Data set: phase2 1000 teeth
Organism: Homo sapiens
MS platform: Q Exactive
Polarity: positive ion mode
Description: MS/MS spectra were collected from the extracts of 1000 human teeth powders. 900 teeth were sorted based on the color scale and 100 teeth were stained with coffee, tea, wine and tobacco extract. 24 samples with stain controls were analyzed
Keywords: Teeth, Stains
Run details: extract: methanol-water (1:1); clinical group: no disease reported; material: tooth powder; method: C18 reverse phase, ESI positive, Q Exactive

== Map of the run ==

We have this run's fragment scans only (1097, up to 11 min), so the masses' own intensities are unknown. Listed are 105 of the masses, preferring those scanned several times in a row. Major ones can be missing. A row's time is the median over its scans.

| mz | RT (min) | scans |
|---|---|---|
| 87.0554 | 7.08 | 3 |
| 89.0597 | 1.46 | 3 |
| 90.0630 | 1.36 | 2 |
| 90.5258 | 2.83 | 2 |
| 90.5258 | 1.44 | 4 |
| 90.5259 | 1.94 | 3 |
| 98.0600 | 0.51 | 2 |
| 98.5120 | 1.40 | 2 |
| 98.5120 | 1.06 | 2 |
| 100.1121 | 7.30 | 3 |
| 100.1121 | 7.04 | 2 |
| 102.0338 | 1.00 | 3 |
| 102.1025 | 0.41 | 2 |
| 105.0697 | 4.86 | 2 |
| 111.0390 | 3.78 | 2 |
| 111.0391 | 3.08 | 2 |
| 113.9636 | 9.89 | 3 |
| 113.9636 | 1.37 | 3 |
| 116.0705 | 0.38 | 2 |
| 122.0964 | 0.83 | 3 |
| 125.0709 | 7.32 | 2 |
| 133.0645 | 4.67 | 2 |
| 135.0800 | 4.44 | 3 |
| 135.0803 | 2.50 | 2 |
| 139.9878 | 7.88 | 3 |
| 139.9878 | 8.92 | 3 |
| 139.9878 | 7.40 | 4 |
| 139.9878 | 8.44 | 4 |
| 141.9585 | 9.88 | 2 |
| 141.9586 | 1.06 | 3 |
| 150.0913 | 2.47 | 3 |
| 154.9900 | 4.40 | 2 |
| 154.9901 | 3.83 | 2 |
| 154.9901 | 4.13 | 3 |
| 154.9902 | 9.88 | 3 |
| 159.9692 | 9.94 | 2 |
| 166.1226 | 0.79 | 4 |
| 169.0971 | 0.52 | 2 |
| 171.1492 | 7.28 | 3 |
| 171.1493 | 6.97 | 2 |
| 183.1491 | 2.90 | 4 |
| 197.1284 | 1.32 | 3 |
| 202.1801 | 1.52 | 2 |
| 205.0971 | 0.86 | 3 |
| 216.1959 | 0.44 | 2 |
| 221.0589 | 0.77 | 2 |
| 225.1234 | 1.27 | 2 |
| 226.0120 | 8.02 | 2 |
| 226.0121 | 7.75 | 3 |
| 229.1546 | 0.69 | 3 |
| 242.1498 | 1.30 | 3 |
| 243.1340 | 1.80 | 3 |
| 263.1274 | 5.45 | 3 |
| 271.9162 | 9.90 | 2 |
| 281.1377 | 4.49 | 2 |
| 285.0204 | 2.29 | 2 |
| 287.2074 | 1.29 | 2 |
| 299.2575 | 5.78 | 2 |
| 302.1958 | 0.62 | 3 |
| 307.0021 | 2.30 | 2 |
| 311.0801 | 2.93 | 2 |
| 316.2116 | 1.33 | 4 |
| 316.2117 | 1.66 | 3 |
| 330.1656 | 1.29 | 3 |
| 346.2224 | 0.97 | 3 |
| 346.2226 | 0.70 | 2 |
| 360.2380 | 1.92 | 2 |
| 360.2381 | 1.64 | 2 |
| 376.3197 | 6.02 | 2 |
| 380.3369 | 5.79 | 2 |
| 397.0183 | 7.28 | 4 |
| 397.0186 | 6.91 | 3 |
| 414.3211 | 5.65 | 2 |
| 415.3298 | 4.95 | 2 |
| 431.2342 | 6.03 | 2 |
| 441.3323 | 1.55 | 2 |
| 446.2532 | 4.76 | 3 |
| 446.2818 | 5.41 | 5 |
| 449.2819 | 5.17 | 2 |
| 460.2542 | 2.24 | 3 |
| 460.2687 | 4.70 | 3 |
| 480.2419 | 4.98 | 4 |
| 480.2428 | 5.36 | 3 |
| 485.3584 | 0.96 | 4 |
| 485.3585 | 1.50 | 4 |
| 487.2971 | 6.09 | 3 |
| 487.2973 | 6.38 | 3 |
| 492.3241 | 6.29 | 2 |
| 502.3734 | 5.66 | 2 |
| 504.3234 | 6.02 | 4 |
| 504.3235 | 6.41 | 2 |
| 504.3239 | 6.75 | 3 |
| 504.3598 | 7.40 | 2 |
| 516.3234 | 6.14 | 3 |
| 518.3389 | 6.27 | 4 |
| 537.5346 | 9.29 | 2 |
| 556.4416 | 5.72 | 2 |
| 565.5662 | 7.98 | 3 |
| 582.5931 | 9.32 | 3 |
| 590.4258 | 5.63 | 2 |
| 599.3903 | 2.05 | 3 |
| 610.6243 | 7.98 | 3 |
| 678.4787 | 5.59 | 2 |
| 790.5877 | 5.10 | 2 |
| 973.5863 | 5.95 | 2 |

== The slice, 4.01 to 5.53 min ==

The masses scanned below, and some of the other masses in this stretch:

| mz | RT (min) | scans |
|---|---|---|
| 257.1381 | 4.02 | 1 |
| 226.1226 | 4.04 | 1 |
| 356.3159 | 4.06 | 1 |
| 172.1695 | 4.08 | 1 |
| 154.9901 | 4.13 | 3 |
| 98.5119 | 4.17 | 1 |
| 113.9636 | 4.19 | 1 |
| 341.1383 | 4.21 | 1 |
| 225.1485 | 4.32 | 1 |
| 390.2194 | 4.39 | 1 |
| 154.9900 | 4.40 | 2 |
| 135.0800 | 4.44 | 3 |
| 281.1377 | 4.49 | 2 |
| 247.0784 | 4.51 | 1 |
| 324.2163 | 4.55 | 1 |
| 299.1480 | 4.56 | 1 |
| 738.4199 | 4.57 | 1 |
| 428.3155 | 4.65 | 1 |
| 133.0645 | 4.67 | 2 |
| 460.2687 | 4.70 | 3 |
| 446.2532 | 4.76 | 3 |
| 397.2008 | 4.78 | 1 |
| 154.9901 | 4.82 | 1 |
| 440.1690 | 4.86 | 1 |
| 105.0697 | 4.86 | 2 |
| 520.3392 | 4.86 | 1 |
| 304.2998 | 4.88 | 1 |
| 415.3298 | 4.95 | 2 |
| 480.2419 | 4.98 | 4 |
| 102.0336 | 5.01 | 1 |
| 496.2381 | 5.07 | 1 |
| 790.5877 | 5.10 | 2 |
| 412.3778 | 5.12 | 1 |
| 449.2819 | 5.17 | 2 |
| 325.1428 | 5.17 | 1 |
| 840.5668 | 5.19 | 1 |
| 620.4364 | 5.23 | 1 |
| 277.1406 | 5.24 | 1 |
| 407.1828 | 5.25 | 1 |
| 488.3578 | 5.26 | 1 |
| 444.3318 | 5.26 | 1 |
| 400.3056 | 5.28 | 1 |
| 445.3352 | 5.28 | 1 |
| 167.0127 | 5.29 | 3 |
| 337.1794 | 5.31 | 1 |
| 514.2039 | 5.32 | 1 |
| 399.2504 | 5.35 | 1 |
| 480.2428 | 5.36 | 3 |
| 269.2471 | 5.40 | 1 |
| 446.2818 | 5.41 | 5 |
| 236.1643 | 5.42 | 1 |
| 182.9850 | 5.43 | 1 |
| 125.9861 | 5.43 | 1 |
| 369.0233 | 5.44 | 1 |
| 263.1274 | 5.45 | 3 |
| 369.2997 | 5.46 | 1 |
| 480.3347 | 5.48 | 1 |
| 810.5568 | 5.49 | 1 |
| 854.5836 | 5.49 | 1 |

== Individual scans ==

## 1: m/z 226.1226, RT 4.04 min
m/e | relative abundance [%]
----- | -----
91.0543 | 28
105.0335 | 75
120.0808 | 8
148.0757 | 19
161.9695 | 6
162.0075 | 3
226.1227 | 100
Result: Likely formula C15H15NO ([M+H]+, ion C15H16NO+). Estimated probability 0.99.
Assigned peaks:
  91.0543 C7H7+
  105.0335 C7H5O+
  120.0808 C8H10N+
  148.0757 C9H10NO+ (loss of C6H6)
  226.1227 C15H16NO+ precursor
Candidates for C15H15NO [M+H]+, with the chance of each:
  N-benzyl-N-methylbenzamide, CN(Cc1ccccc1)C(=O)c1ccccc1 24%
  something else 76%

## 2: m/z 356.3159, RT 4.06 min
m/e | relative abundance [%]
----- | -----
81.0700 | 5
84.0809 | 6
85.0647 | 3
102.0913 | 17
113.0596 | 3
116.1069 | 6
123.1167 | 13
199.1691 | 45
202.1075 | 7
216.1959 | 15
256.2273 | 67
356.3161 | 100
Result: Likely formula C21H41NO3 ([M+H]+, ion C21H42NO3+). Estimated probability 0.95.
Assigned peaks:
  81.0700 C6H9+
  84.0809 C5H10N+
  85.0647 C5H9O+
  102.0913 C5H12NO+
  113.0596 C6H9O2+
  116.1069 C6H14NO+
  123.1167 C9H15+
  199.1691 C12H23O2+
  216.1959 C12H26NO2+
  256.2273 C15H30NO2+
  356.3161 C21H42NO3+ precursor
Candidates for C21H41NO3 [M+H]+, with the chance of each:
  CCCCCCCCCC(=O)OCCN1C(C)(C)CC(O)CC1(C)C (in silico) 14%
  CC1CC(OCC(O)CN2C(C)(C)CC(O)CC2(C)C)CC(C)(C)C1 5%
  something else 81%

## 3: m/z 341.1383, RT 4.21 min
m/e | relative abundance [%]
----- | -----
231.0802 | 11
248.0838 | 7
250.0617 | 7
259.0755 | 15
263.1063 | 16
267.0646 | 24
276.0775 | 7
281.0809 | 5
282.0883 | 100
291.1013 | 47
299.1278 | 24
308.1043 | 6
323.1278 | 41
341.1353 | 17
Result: Composition C20H21O5+; not identified further. Estimated probability 1.00.
Assigned peaks:
  231.0802 C17H11O+
  259.0755 C18H11O2+
  263.1063 C18H15O2+ (loss of C2H6O3)
  267.0646 C16H11O4+ (loss of C4H10O)
  281.0809 C17H13O4+ (loss of C3H8O)
  282.0883 C17H14O4+•
  291.1013 C19H15O3+
  299.1278 C18H19O4+ (loss of C2H2O)
  323.1278 C20H19O4+ (loss of H2O)
  341.1353 C20H21O5+ precursor

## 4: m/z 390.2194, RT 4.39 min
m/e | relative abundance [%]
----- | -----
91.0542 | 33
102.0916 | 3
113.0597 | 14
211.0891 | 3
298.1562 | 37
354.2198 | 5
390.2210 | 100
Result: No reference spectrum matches. Candidate ion formulas, none certain: C22H33NO3P+, score 0.10; C23H33ClNO2+, score 0.09. By mass alone: 113.0597 C6H9O2+, 102.0916 C5H12NO+, 91.0542 C7H7+.

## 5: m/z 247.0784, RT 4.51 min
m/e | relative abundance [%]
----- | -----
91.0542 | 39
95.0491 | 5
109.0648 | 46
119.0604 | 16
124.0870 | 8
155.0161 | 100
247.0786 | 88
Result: Composition C14H15O2S+; not identified further. Estimated probability 0.98.
Assigned peaks:
  91.0542 C7H7+
  95.0491 C6H7O+
  109.0648 C7H9O+
  155.0161 C7H7O2S+ (loss of C7H8)
  247.0786 C14H15O2S+ precursor

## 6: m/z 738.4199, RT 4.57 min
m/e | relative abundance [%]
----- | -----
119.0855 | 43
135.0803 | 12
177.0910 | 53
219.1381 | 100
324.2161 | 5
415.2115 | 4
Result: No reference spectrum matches. Candidate ion formulas, none certain: C42H60NO10+, score 0.55. The first would be C42H59NO10 as [M+H]+. If C42H60NO10+: fragments: 415.2115 C24H31O6+, 324.2161 C18H30NO4+, 219.1381 C14H19O2+, 177.0910 C11H13O2+, 135.0803 C9H11O+, 119.0855 C9H11+.

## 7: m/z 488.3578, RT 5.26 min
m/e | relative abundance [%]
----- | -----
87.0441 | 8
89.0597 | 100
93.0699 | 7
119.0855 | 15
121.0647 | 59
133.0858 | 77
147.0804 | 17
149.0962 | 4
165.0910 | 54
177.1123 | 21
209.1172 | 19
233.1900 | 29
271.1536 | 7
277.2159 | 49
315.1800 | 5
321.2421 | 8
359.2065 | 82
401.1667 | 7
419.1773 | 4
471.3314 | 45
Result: [M+NH4]+ of C26H46O7, probably CC(C)(C)CC(C)(C)c1ccc(OCCOCCOCCOCCOCCOCCO)cc1. Estimated probability 0.78. Likely class: Benzene and substituted derivatives.
Assigned peaks:
  87.0441 C4H7O2+
  93.0699 C7H9+
  119.0855 C9H11+
  121.0647 C8H9O+
  147.0804 C10H11O+
  149.0962 C10H13O+
  165.0910 C10H13O2+
  209.1172 C12H17O3+
  233.1900 C16H25O+ (piece *CCOc1ccc(C(C)(C)CC(C)(C)C)cc1)
  271.1536 C14H23O5+
  315.1800 C16H27O6+
  359.2065 C18H31O7+ (piece *c1ccc(OCCOCCOCCOCCOCCOCCO)cc1)
  471.3314 C26H47O7+ (loss of NH3)
Candidates for C26H46O7 [M+NH4]+, with the chance of each:
  CC(C)(C)CC(C)(C)c1ccc(OCCOCCOCCOCCOCCOCCO)cc1 78%
  something else 22%

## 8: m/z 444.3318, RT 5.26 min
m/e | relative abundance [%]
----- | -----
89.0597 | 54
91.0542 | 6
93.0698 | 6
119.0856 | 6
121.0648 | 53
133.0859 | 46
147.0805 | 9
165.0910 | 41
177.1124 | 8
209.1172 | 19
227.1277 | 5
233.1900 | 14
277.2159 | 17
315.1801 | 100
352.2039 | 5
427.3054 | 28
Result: [M+NH4]+ of C24H42O6, probably CC(C)(C)CC(C)(C)c1ccc(OCCOCCOCCOCCOCCO)cc1. Estimated probability 0.76.
Assigned peaks:
  91.0542 C7H7+
  93.0698 C7H9+
  119.0856 C9H11+
  121.0648 C8H9O+
  147.0805 C10H11O+
  165.0910 C10H13O2+
  209.1172 C12H17O3+
  227.1277 C12H19O4+
  233.1900 C16H25O+ (piece *CCOc1ccc(C(C)(C)CC(C)(C)C)cc1)
  315.1801 C16H27O6+ (piece *c1ccc(OCCOCCOCCOCCOCCO)cc1)
  427.3054 C24H43O6+ (loss of NH3)
Candidates for C24H42O6 [M+NH4]+, with the chance of each:
  CC(C)(C)CC(C)(C)c1ccc(OCCOCCOCCOCCOCCO)cc1 76%
  something else 24%

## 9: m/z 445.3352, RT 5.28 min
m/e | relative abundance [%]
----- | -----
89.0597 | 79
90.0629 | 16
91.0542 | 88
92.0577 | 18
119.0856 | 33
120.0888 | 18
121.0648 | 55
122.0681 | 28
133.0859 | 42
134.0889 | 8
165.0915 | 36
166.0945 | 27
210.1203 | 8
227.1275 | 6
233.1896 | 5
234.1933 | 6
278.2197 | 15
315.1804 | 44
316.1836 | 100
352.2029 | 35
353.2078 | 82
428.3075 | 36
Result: Composition C24H46NO6+; not identified further. The selected precursor is its M+1 isotope peak. Estimated probability 0.98.

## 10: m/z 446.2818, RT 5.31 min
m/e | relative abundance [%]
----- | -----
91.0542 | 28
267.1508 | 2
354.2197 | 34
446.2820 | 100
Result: Tentatively Strepthonium A, CC(C)(C)CC(C)(C)c1ccc(OCCOCC[N+](C)(C)Cc2ccccc2)c(Cl)c1 (C27H41ClNO2, [M]+). Estimated probability 0.65.
Assigned peaks:
  91.0542 C7H7+
  267.1508 C16H24ClO+
  354.2197 C20H33ClNO2+ (loss of C7H8)
  446.2820 C27H41ClNO2+ precursor
Candidates for C27H41ClNO2 [M]+, with the chance of each:
  Strepthonium A, CC(C)(C)CC(C)(C)c1ccc(OCCOCC[N+](C)(C)Cc2ccccc2)c(Cl)c1 65%
  something else 35%

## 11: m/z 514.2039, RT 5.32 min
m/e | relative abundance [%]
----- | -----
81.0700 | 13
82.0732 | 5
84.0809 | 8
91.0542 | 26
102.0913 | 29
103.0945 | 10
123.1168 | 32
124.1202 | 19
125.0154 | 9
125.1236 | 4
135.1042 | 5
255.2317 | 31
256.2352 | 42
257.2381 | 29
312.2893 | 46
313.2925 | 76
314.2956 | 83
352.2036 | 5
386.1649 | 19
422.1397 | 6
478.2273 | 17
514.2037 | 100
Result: Composition C25H33NNaO9+; not identified further. This ion alone may not settle the call.

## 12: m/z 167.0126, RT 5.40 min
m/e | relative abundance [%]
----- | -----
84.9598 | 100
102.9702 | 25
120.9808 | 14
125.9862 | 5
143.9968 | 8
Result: Reads as inorganic or metal-containing ion. Estimated probability 0.80.

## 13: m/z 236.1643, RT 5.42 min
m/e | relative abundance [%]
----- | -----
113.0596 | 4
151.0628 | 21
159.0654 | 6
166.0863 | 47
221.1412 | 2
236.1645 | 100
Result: Tentatively Padimate A, CCCCCOC(=O)c1ccc(N(C)C)cc1 (C14H21NO2, [M+H]+). Estimated probability 0.63.
Assigned peaks:
  113.0596 C6H9O2+
  151.0628 C8H9NO2+•
  166.0863 C9H12NO2+ (loss of C5H10)
  236.1645 C14H22NO2+ precursor
Candidates for C14H21NO2 [M+H]+, with the chance of each:
  Padimate A, CCCCCOC(=O)c1ccc(N(C)C)cc1 78%
  3-methylbutyl 3-(dimethylamino)benzoate, CC(C)CCOC(=O)c1cccc(N(C)C)c1 4%
  something else 18%

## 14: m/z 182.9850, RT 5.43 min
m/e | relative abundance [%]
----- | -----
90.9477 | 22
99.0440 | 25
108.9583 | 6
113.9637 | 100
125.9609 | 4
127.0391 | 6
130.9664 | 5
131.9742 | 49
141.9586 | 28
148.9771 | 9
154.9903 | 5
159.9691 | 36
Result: Reads as inorganic or metal-containing ion. Estimated probability 0.80.

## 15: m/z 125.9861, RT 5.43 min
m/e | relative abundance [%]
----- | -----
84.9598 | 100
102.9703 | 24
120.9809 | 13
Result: Probably not a sample metabolite as such: calcium adduct ion, CaC3H4NO2+. Estimated probability 0.65.

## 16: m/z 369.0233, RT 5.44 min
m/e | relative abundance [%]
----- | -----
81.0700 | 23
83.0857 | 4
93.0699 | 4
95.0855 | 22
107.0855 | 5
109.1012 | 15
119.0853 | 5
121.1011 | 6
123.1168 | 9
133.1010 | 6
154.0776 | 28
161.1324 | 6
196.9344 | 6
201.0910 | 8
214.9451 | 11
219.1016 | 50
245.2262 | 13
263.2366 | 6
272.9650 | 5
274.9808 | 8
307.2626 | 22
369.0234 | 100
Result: Reads as inorganic or metal-containing ion. A better scan would help confirm this. Estimated probability 0.78.

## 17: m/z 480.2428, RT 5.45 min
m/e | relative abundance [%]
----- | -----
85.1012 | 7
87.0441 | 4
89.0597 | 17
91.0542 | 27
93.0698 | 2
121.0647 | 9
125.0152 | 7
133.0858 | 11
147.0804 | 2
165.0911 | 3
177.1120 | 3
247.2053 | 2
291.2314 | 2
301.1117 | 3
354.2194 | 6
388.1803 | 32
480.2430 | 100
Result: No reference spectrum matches. No formula scored well. By mass alone: 133.0858 C6H13O3+, 121.0647 C8H9O+, 93.0698 C7H9+, 91.0542 C7H7+, 89.0597 C4H9O2+, 87.0441 C4H7O2+, 85.1012 C6H13+.

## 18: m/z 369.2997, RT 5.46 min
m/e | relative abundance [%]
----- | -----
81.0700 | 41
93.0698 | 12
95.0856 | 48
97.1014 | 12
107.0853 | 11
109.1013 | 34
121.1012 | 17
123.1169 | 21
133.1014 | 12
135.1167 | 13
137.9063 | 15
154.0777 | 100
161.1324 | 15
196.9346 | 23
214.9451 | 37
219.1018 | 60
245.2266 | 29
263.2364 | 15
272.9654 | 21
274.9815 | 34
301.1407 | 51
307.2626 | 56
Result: Composition C22H41O4+; not identified further.

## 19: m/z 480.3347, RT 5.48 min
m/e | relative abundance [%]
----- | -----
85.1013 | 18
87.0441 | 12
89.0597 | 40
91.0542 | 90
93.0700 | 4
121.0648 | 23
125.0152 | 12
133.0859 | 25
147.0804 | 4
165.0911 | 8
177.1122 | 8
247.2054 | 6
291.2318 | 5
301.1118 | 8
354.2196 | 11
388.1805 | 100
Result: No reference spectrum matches. No formula scored well. By mass alone: 165.0911 C10H13O2+, 133.0859 C6H13O3+, 121.0648 C8H9O+, 91.0542 C7H7+, 89.0597 C4H9O2+, 87.0441 C4H7O2+, 85.1013 C6H13+.

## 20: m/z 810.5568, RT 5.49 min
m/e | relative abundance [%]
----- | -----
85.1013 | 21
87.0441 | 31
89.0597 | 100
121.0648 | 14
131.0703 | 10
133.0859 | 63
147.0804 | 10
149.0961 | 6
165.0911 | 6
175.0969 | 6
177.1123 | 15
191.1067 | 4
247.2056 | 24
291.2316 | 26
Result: [M+NH4]+ of C41H76O14; a weak lead is CCCCCCCCCc1ccc(OCCOCCOCCOCCOCCOCCOCCOCCOCCOCCOCCOCCOCCO)cc1 or something close to it. Estimated probability 0.52.
Assigned peaks:
  85.1013 C6H13+
  87.0441 C4H7O2+
  89.0597 C4H9O2+
  121.0648 C8H9O+
  131.0703 C6H11O3+
  133.0859 C6H13O3+
  147.0804 C10H11O+
  149.0961 C10H13O+
  165.0911 C10H13O2+
  175.0969 C8H15O4+
  177.1123 C8H17O4+
  191.1067 C12H15O2+
  247.2056 C17H27O+
  291.2316 C19H31O2+
Candidates for C41H76O14 [M+NH4]+, with the chance of each:
  CCCCCCCCCc1ccc(OCCOCCOCCOCCOCCOCCOCCOCCOCCOCCOCCOCCOCCO)cc1 23%
  CCCCCCC(C)(C)c1ccc(OCCOCCOCCOCCOCCOCCOCCOCCOCCOCCOCCOCCOCCO)cc1 5%
  CCC(C)CCC(CC)c1ccc(OCCOCCOCCOCCOCCOCCOCCOCCOCCOCCOCCOCCOCCO)cc1 5%
  CCCCCC(C)(CC)c1ccc(OCCOCCOCCOCCOCCOCCOCCOCCOCCOCCOCCOCCOCCO)cc1 3%
  something else 64%

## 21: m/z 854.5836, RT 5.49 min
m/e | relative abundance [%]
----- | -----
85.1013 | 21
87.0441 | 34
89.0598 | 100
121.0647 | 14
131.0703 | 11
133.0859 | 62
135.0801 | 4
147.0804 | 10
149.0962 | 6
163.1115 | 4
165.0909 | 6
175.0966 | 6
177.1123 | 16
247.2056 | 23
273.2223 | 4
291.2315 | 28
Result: [M+NH4]+ of C43H80O15; a weak lead is CCCCCCCCCc1ccc(OCCOCCOCCOCCOCCOCCOCCOCCOCCOCCOCCOCCOCCOCCO)cc1 or something close to it. Estimated probability 0.52.
Assigned peaks:
  85.1013 C6H13+
  87.0441 C4H7O2+
  89.0598 C4H9O2+
  121.0647 C8H9O+
  131.0703 C6H11O3+
  133.0859 C6H13O3+
  135.0801 C9H11O+
  147.0804 C10H11O+
  149.0962 C10H13O+
  163.1115 C11H15O+
  165.0909 C10H13O2+
  175.0966 C8H15O4+
  177.1123 C8H17O4+
  247.2056 C17H27O+
  291.2315 C19H31O2+
Candidates for C43H80O15 [M+NH4]+, with the chance of each:
  CCCCCCCCCc1ccc(OCCOCCOCCOCCOCCOCCOCCOCCOCCOCCOCCOCCOCCOCCO)cc1 33%
  CCC(C)CCC(CC)c1ccc(OCCOCCOCCOCCOCCOCCOCCOCCOCCOCCOCCOCCOCCOCCO)cc1 6%
  CCCCCCC(C)(C)c1ccc(OCCOCCOCCOCCOCCOCCOCCOCCOCCOCCOCCOCCOCCOCCO)cc1 4%
  something else 57%

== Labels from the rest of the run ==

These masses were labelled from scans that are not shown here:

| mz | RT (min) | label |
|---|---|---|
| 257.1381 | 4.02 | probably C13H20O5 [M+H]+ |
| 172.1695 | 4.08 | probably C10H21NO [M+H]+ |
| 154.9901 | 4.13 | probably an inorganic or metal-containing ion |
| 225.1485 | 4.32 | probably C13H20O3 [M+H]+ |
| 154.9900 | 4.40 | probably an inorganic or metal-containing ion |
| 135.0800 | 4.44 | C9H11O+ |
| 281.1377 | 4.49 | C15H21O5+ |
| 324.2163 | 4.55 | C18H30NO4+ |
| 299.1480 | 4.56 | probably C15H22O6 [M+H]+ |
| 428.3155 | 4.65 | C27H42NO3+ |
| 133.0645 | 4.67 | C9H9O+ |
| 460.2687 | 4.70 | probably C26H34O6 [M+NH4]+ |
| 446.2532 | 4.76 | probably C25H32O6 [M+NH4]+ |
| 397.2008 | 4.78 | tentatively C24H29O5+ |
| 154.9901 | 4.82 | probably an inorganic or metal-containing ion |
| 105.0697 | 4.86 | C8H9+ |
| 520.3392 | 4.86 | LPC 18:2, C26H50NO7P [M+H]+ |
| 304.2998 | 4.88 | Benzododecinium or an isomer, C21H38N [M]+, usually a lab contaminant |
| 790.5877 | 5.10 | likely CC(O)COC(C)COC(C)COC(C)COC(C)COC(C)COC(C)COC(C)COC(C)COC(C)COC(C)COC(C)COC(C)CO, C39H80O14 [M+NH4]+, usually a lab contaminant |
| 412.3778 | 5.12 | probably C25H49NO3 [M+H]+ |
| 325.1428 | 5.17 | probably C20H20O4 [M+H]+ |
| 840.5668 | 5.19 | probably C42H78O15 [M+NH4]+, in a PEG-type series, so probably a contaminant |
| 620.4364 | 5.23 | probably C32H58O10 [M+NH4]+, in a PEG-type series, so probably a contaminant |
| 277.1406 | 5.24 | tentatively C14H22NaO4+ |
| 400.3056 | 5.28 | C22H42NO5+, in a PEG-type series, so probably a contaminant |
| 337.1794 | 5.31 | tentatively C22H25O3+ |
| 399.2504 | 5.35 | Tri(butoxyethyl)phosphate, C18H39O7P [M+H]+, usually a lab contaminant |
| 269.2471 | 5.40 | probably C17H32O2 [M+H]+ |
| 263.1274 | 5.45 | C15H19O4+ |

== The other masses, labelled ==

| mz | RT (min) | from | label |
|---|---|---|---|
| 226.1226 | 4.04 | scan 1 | probably C15H15NO [M+H]+ |
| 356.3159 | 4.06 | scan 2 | probably C21H41NO3 [M+H]+ |
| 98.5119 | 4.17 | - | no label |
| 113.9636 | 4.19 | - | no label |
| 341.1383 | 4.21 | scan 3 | C20H21O5+ |
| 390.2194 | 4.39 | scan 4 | no label |
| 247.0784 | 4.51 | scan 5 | C14H15O2S+ |
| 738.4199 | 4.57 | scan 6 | no label |
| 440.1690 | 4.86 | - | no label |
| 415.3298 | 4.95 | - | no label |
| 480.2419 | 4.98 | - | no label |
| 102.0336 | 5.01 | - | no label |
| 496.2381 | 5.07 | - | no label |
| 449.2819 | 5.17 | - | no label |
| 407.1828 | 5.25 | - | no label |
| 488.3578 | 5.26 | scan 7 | likely CC(C)(C)CC(C)(C)c1ccc(OCCOCCOCCOCCOCCOCCO)cc1, C26H46O7 [M+NH4]+, usually a lab contaminant |
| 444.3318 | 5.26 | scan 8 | likely CC(C)(C)CC(C)(C)c1ccc(OCCOCCOCCOCCOCCO)cc1, C24H42O6 [M+NH4]+, usually a lab contaminant |
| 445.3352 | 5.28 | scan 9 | perhaps an isotope peak of C24H46NO6+ |
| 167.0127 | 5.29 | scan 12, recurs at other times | probably an inorganic or metal-containing ion (perhaps background, or a peak's tail) |
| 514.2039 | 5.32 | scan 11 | probably C25H33NNaO9+ |
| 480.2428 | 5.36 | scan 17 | no label |
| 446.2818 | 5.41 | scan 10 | tentatively Strepthonium A, C27H41ClNO2 [M]+ |
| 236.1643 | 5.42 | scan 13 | tentatively Padimate A, C14H21NO2 [M+H]+ |
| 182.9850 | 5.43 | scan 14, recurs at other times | probably an inorganic or metal-containing ion (perhaps background, or a peak's tail) |
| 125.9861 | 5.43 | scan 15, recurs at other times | probably a calcium adduct ion (perhaps background, or a peak's tail) |
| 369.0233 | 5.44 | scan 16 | probably an inorganic or metal-containing ion |
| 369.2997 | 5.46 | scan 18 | probably C22H41O4+ |
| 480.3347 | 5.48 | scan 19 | no label |
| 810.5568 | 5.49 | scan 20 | tentatively CCCCCCCCCc1ccc(OCCOCCOCCOCCOCCOCCOCCOCCOCCOCCOCCOCCOCCO)cc1 or an isomer, C41H76O14 [M+NH4]+, usually a lab contaminant |
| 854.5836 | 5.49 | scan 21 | tentatively CCCCCCCCCc1ccc(OCCOCCOCCOCCOCCOCCOCCOCCOCCOCCOCCOCCOCCOCCO)cc1 or an isomer, C43H80O15 [M+NH4]+, usually a lab contaminant |